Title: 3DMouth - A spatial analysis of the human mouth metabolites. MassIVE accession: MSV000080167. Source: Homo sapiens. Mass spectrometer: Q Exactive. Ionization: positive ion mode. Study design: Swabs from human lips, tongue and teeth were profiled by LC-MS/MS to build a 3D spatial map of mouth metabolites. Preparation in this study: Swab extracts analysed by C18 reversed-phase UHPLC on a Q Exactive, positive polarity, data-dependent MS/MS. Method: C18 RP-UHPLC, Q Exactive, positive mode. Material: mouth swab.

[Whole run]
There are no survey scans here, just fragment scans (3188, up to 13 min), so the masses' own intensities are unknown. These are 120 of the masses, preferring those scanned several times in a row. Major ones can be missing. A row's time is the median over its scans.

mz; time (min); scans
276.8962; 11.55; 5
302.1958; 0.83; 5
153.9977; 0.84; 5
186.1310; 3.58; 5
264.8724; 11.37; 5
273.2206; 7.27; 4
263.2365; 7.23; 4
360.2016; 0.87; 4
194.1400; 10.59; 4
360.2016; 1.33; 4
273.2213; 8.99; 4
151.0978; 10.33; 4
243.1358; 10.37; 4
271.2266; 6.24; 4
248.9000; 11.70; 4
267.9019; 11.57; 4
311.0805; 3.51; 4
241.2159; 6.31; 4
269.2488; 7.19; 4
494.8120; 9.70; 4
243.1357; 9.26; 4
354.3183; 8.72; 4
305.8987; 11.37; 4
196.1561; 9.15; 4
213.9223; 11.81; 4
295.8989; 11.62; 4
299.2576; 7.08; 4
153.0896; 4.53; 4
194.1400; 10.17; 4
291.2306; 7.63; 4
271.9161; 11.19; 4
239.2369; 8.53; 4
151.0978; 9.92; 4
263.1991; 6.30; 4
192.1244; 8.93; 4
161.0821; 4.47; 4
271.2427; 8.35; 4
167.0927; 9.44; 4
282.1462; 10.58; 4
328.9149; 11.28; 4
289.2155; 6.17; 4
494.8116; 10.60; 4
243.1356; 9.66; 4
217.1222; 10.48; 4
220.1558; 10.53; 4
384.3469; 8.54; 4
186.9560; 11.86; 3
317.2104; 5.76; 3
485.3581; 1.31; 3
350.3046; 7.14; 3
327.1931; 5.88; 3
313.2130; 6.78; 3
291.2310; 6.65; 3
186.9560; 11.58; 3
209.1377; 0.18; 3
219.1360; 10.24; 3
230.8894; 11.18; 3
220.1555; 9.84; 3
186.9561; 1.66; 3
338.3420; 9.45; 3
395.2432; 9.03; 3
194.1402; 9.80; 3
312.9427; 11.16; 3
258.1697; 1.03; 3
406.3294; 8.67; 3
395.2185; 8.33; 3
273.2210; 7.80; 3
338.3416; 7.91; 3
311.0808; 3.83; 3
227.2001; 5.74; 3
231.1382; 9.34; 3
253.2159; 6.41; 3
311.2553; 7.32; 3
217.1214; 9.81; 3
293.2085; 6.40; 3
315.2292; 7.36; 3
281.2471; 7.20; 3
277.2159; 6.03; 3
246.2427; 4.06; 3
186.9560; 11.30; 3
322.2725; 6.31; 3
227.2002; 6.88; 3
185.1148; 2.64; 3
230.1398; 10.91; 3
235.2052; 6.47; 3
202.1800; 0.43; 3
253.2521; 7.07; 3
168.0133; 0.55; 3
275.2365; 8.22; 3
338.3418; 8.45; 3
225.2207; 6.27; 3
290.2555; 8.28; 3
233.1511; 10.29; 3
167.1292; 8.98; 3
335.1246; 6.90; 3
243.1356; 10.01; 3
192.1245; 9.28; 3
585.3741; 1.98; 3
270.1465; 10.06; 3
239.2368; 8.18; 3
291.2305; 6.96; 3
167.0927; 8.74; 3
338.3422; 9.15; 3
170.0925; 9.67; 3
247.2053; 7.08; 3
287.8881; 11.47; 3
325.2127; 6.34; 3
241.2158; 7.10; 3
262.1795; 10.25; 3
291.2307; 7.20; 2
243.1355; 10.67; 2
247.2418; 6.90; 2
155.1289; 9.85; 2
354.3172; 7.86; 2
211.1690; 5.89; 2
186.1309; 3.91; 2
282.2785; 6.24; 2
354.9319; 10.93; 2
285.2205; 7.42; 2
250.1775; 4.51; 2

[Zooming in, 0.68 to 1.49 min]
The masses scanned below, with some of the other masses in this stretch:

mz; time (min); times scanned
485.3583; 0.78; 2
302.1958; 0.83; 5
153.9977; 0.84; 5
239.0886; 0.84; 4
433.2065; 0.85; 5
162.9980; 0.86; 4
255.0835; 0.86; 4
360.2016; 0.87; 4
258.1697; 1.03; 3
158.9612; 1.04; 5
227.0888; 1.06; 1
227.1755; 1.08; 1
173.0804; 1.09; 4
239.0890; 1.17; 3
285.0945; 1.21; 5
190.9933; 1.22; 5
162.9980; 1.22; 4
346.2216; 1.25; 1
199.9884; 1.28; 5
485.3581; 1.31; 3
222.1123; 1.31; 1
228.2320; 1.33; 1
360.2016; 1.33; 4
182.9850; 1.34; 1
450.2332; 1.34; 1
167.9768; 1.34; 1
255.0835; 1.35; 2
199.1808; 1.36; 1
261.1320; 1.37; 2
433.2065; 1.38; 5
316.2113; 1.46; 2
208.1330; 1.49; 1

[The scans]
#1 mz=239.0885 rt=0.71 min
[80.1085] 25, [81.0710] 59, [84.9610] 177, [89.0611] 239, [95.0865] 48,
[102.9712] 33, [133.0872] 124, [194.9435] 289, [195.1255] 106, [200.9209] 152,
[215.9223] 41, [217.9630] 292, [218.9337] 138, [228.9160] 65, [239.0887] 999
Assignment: Ion formula C10H16NaO5+; adduct and structure open. Another ion of the same compound would help confirm this.

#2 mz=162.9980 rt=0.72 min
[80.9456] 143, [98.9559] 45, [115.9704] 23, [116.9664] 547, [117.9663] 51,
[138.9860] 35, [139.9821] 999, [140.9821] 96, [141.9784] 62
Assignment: Likely inorganic or metal-containing ion.

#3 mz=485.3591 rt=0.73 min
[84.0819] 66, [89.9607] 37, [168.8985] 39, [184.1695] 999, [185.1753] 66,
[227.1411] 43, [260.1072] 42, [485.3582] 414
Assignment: Ion formula probably C26H49N2O6+.
Structure candidates for C26H48N2O6 [M+H]+, most likely first:
- CC1(C)CC(O)CC(C)(C)N1CCOC(=O)CCC(=O)OCCN1C(C)(C)CC(O)CC1(C)C (in silico): 0.16
- something else: 0.84

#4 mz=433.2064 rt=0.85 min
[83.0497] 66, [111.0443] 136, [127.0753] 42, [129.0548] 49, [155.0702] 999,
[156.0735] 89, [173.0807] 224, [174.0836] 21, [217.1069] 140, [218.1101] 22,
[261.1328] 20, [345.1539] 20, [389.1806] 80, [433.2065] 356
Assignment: Assigned ions: 217.1069 C10H17O5+, 173.0807 C8H13O4+, 155.0702 C8H11O3+, 111.0443 C6H7O2+. [M+H]+ of C20H32O10; best candidate, uncertain: 1,4,7,14,17,20-hexaoxacyclohexacosane-8,13,21,26-tetrone, O=C1CCCCC(=O)OCCOCCOC(=O)CCCCC(=O)OCCOCCO1.
Structure candidates for C20H32O10 [M+H]+, most likely first:
- 1,4,7,14,17,20-hexaoxacyclohexacosane-8,13,21,26-tetrone, O=C1CCCCC(=O)OCCOCCOC(=O)CCCCC(=O)OCCOCCO1: 0.67
- something else: 0.33

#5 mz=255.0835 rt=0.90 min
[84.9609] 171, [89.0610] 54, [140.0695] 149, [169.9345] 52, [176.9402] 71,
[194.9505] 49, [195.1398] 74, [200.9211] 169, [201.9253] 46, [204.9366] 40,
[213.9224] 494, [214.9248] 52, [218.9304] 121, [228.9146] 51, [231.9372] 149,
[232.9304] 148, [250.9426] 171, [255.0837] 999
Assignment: Low-mass fragments fit 89.0610 C4H9O2+. Formula: undetermined. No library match.

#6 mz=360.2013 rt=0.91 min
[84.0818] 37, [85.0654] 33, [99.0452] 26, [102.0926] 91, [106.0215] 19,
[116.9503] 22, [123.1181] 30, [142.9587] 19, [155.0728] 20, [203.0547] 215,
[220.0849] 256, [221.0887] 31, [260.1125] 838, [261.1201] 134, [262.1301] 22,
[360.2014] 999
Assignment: Ion formula probably C17H30NO7+. A better scan would help confirm this.

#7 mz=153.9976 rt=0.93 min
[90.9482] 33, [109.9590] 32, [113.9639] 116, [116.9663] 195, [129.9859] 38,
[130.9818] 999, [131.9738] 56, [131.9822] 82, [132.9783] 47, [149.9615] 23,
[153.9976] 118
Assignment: Likely inorganic or metal-containing ion.

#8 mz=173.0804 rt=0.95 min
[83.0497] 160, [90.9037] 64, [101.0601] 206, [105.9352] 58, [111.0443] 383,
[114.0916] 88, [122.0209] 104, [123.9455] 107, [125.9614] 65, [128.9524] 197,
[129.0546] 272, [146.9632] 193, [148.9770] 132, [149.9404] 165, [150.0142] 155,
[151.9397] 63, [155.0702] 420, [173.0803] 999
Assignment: Losses from the precursor: H2O to 155.0702. Ion formula C8H13O4+; adduct and structure open.

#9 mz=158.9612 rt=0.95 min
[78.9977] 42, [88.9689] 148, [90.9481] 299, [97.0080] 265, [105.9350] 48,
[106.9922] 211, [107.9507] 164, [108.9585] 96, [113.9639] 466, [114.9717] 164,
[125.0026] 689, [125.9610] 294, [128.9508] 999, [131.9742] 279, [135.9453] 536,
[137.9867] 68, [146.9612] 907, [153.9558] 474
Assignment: Likely inorganic or metal-containing ion.

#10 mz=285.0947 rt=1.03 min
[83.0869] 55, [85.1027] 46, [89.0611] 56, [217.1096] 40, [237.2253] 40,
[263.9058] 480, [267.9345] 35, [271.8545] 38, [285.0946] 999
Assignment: Ion formula probably C11H18NaO7+. Another ion of the same compound would help confirm this.

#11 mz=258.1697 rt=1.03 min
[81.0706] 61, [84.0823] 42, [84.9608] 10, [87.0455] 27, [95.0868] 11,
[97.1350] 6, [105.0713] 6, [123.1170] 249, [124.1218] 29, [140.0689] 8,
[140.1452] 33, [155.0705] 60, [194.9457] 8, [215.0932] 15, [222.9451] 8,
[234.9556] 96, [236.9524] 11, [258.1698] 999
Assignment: Ion formula probably C13H24NO4+.

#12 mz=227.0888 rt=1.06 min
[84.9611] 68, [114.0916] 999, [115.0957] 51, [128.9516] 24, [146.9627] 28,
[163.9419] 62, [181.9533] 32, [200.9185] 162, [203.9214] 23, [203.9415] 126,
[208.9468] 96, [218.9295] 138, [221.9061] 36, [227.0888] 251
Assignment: Ion formula probably C10H12N4NaO+. Another ion of the same compound would help confirm this.

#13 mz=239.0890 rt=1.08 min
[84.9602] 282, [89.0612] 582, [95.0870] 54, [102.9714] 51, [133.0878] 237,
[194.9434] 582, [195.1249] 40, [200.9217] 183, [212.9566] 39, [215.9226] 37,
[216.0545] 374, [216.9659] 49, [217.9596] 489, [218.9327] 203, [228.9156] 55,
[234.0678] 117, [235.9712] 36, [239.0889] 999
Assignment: Ion formula probably C10H16NaO5+. Another ion of the same compound would help confirm this. Some main peaks are unassigned, so the spectrum may be mixed.

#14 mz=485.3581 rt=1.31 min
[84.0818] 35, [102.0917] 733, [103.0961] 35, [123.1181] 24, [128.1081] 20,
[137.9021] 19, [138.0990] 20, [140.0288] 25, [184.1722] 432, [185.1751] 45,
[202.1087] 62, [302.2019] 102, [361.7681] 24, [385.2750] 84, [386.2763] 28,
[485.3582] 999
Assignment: Ion C26H49N2O6+, likely [M+H]+ of C26H48N2O6; structure open. A better scan would help confirm this.
Structure candidates for C26H48N2O6 [M+H]+, most likely first:
- CC1(C)CC(OC(=O)CCC(=O)OC2CC(C)(C)N(CCO)C(C)(C)C2)CC(C)(C)N1CCO: 0.28
- CCON1C(C)(C)CC(OC(=O)CCC(=O)OC2CC(C)(C)N(OCC)C(C)(C)C2)CC1(C)C: 0.03
- something else: 0.69

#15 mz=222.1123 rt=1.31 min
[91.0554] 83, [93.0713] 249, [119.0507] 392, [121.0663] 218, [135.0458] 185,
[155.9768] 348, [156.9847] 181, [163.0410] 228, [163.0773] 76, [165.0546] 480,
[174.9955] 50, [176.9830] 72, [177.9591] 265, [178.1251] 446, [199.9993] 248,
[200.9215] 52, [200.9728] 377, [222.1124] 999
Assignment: Losses from the precursor: C5H7NO3 to 93.0713. Ion formula C12H16NO3+; adduct and structure open.

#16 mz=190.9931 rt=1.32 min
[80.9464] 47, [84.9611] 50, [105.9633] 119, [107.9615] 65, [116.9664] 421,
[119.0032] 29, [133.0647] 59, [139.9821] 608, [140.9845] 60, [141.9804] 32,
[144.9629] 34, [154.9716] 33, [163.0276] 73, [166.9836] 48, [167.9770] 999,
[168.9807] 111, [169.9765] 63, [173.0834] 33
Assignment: Likely inorganic or metal-containing ion.

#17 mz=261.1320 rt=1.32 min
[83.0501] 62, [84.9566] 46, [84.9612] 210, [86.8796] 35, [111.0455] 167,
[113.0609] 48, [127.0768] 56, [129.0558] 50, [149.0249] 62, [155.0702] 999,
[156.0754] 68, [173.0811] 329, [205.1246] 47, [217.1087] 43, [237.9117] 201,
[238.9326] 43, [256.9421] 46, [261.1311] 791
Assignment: Probably not a sample metabolite as such: magnesium adduct ion, MgC12H19N3O2+.

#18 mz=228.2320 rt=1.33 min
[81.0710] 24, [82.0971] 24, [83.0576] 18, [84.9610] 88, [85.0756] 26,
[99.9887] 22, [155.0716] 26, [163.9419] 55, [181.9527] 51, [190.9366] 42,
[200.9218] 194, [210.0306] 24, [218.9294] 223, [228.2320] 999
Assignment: Likely inorganic or metal-containing ion.

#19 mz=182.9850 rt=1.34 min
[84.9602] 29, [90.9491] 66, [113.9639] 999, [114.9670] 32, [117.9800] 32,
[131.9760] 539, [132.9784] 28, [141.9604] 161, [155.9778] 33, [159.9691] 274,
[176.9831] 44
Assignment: Likely inorganic or metal-containing ion.

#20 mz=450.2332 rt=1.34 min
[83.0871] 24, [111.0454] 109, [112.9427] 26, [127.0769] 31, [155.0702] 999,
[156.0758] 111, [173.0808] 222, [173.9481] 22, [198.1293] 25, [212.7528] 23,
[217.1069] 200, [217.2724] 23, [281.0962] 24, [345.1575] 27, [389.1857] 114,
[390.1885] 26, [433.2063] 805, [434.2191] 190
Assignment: [M+NH4]+ of C20H32O10, probably 1,4,7,14,17,20-hexaoxacyclohexacosane-8,13,21,26-tetrone, O=C1CCCCC(=O)OCCOCCOC(=O)CCCCC(=O)OCCOCCO1.
Structure candidates for C20H32O10 [M+NH4]+, most likely first:
- 1,4,7,14,17,20-hexaoxacyclohexacosane-8,13,21,26-tetrone, O=C1CCCCC(=O)OCCOCCOC(=O)CCCCC(=O)OCCOCCO1: 0.72
- something else: 0.28

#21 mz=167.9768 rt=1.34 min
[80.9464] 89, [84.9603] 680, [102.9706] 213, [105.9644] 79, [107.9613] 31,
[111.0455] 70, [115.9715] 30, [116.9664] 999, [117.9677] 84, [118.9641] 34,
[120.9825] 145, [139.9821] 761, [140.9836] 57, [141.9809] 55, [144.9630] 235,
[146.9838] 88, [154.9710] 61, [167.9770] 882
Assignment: Likely inorganic or metal-containing ion.

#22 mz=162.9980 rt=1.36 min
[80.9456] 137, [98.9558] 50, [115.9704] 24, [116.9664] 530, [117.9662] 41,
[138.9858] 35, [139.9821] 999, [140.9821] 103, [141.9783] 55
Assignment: Likely inorganic or metal-containing ion.

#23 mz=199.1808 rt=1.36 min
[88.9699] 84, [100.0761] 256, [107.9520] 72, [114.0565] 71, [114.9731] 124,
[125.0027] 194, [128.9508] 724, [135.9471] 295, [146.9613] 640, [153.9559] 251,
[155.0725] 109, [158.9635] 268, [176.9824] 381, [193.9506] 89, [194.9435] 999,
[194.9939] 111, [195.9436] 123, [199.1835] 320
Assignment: Ion formula probably C11H23N2O+. This spectrum alone may not be enough to confirm it. Some main peaks are unassigned, so the spectrum may be mixed.

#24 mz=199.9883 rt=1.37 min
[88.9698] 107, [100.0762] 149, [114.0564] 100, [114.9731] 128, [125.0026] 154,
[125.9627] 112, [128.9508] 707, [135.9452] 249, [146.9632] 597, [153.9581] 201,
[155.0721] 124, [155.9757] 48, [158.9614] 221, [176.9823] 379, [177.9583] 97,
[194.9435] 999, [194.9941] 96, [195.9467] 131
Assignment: Likely inorganic or metal-containing ion.

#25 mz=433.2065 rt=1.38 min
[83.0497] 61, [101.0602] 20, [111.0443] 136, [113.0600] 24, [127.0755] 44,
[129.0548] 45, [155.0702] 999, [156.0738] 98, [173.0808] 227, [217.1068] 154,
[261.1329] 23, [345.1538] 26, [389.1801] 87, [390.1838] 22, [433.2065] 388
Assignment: [M+H]+ of C20H32O10; best candidate, uncertain: 1,4,7,14,17,20-hexaoxacyclohexacosane-8,13,21,26-tetrone, O=C1CCCCC(=O)OCCOCCOC(=O)CCCCC(=O)OCCOCCO1. Class: Carboxylic acids and derivatives.
Structure candidates for C20H32O10 [M+H]+, most likely first:
- 1,4,7,14,17,20-hexaoxacyclohexacosane-8,13,21,26-tetrone, O=C1CCCCC(=O)OCCOCCOC(=O)CCCCC(=O)OCCOCCO1: 0.67
- something else: 0.33

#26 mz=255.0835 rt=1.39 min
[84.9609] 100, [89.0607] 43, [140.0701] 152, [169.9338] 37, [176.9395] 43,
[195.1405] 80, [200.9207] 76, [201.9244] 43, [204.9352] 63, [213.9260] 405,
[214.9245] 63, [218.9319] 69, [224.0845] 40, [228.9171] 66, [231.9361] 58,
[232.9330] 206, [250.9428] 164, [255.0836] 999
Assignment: Ion formula probably C10H16NaO6+. Another ion of the same compound would help confirm this.

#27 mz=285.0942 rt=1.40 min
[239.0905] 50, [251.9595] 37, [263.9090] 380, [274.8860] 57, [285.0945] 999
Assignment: Losses from the precursor: CH2O2 to 239.0905. Ion formula probably C11H18NaO7+. Another ion of the same compound would help confirm this.

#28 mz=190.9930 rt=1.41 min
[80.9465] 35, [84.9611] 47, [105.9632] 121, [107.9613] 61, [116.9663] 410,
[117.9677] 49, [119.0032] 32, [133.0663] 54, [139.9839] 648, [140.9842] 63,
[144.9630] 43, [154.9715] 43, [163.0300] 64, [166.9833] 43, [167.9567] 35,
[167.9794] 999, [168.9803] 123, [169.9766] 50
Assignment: Likely inorganic or metal-containing ion.

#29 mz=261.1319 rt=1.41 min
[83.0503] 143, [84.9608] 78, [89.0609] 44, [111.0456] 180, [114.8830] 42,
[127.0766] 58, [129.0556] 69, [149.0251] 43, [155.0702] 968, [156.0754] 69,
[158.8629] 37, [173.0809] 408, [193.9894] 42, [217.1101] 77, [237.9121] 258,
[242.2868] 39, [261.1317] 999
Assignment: Probably not a sample metabolite as such: magnesium adduct ion, MgC12H19N3O2+.

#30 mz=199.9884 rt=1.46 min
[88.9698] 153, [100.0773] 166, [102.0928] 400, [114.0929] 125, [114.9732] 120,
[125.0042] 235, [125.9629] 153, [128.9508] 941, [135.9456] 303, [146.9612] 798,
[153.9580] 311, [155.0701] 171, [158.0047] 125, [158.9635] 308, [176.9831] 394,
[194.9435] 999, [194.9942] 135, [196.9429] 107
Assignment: Likely inorganic or metal-containing ion.

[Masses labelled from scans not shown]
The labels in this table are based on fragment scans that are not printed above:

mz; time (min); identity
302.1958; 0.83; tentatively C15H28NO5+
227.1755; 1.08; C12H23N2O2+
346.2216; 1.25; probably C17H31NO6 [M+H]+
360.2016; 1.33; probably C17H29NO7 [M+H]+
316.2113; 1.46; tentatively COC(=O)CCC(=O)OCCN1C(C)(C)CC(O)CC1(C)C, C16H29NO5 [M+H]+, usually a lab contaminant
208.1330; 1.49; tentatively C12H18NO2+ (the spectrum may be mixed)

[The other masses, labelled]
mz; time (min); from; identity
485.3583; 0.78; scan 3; tentatively C26H49N2O6+
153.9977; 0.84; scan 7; probably an inorganic or metal-containing ion
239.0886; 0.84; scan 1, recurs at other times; probably C10H16NaO5+ (perhaps background, or a peak's tail)
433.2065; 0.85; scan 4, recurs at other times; tentatively 1,4,7,14,17,20-hexaoxacyclohexacosane-8,13,21,26-tetrone, C20H32O10 [M+H]+, usually a lab contaminant (perhaps background, or a peak's tail)
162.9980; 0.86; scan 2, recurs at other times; probably an inorganic or metal-containing ion (perhaps background, or a peak's tail)
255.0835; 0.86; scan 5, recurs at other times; no label (perhaps background, or a peak's tail)
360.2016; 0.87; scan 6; tentatively C17H30NO7+
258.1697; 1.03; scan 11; tentatively C13H24NO4+
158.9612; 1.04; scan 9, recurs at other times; probably an inorganic or metal-containing ion (perhaps background, or a peak's tail)
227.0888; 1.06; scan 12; tentatively C10H12N4NaO+
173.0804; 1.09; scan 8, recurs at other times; probably C8H13O4+ (perhaps background, or a peak's tail)
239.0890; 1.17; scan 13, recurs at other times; tentatively C10H16NaO5+ (the spectrum may be mixed) (perhaps background, or a peak's tail)
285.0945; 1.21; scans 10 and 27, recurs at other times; tentatively C11H18NaO7+ (perhaps background, or a peak's tail)
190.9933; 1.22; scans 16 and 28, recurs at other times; probably an inorganic or metal-containing ion (perhaps background, or a peak's tail)
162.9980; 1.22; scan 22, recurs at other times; probably an inorganic or metal-containing ion (perhaps background, or a peak's tail)
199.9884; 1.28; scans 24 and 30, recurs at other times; probably an inorganic or metal-containing ion (perhaps background, or a peak's tail)
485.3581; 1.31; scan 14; probably C26H48N2O6 [M+H]+
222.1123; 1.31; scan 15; probably C12H16NO3+
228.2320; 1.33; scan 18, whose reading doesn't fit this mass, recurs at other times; no label (perhaps background, or a peak's tail)
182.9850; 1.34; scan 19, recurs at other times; probably an inorganic or metal-containing ion (perhaps background, or a peak's tail)
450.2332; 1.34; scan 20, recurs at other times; likely 1,4,7,14,17,20-hexaoxacyclohexacosane-8,13,21,26-tetrone, C20H32O10 [M+NH4]+, usually a lab contaminant (perhaps background, or a peak's tail)
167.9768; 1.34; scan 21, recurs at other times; probably an inorganic or metal-containing ion (perhaps background, or a peak's tail)
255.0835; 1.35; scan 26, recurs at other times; tentatively C10H16NaO6+ (perhaps background, or a peak's tail)
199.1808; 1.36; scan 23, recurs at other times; tentatively C11H23N2O+ (the spectrum may be mixed) (perhaps background, or a peak's tail)
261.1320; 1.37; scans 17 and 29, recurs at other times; probably a magnesium adduct ion (perhaps background, or a peak's tail)
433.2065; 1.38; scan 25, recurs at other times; tentatively 1,4,7,14,17,20-hexaoxacyclohexacosane-8,13,21,26-tetrone, C20H32O10 [M+H]+, usually a lab contaminant (perhaps background, or a peak's tail)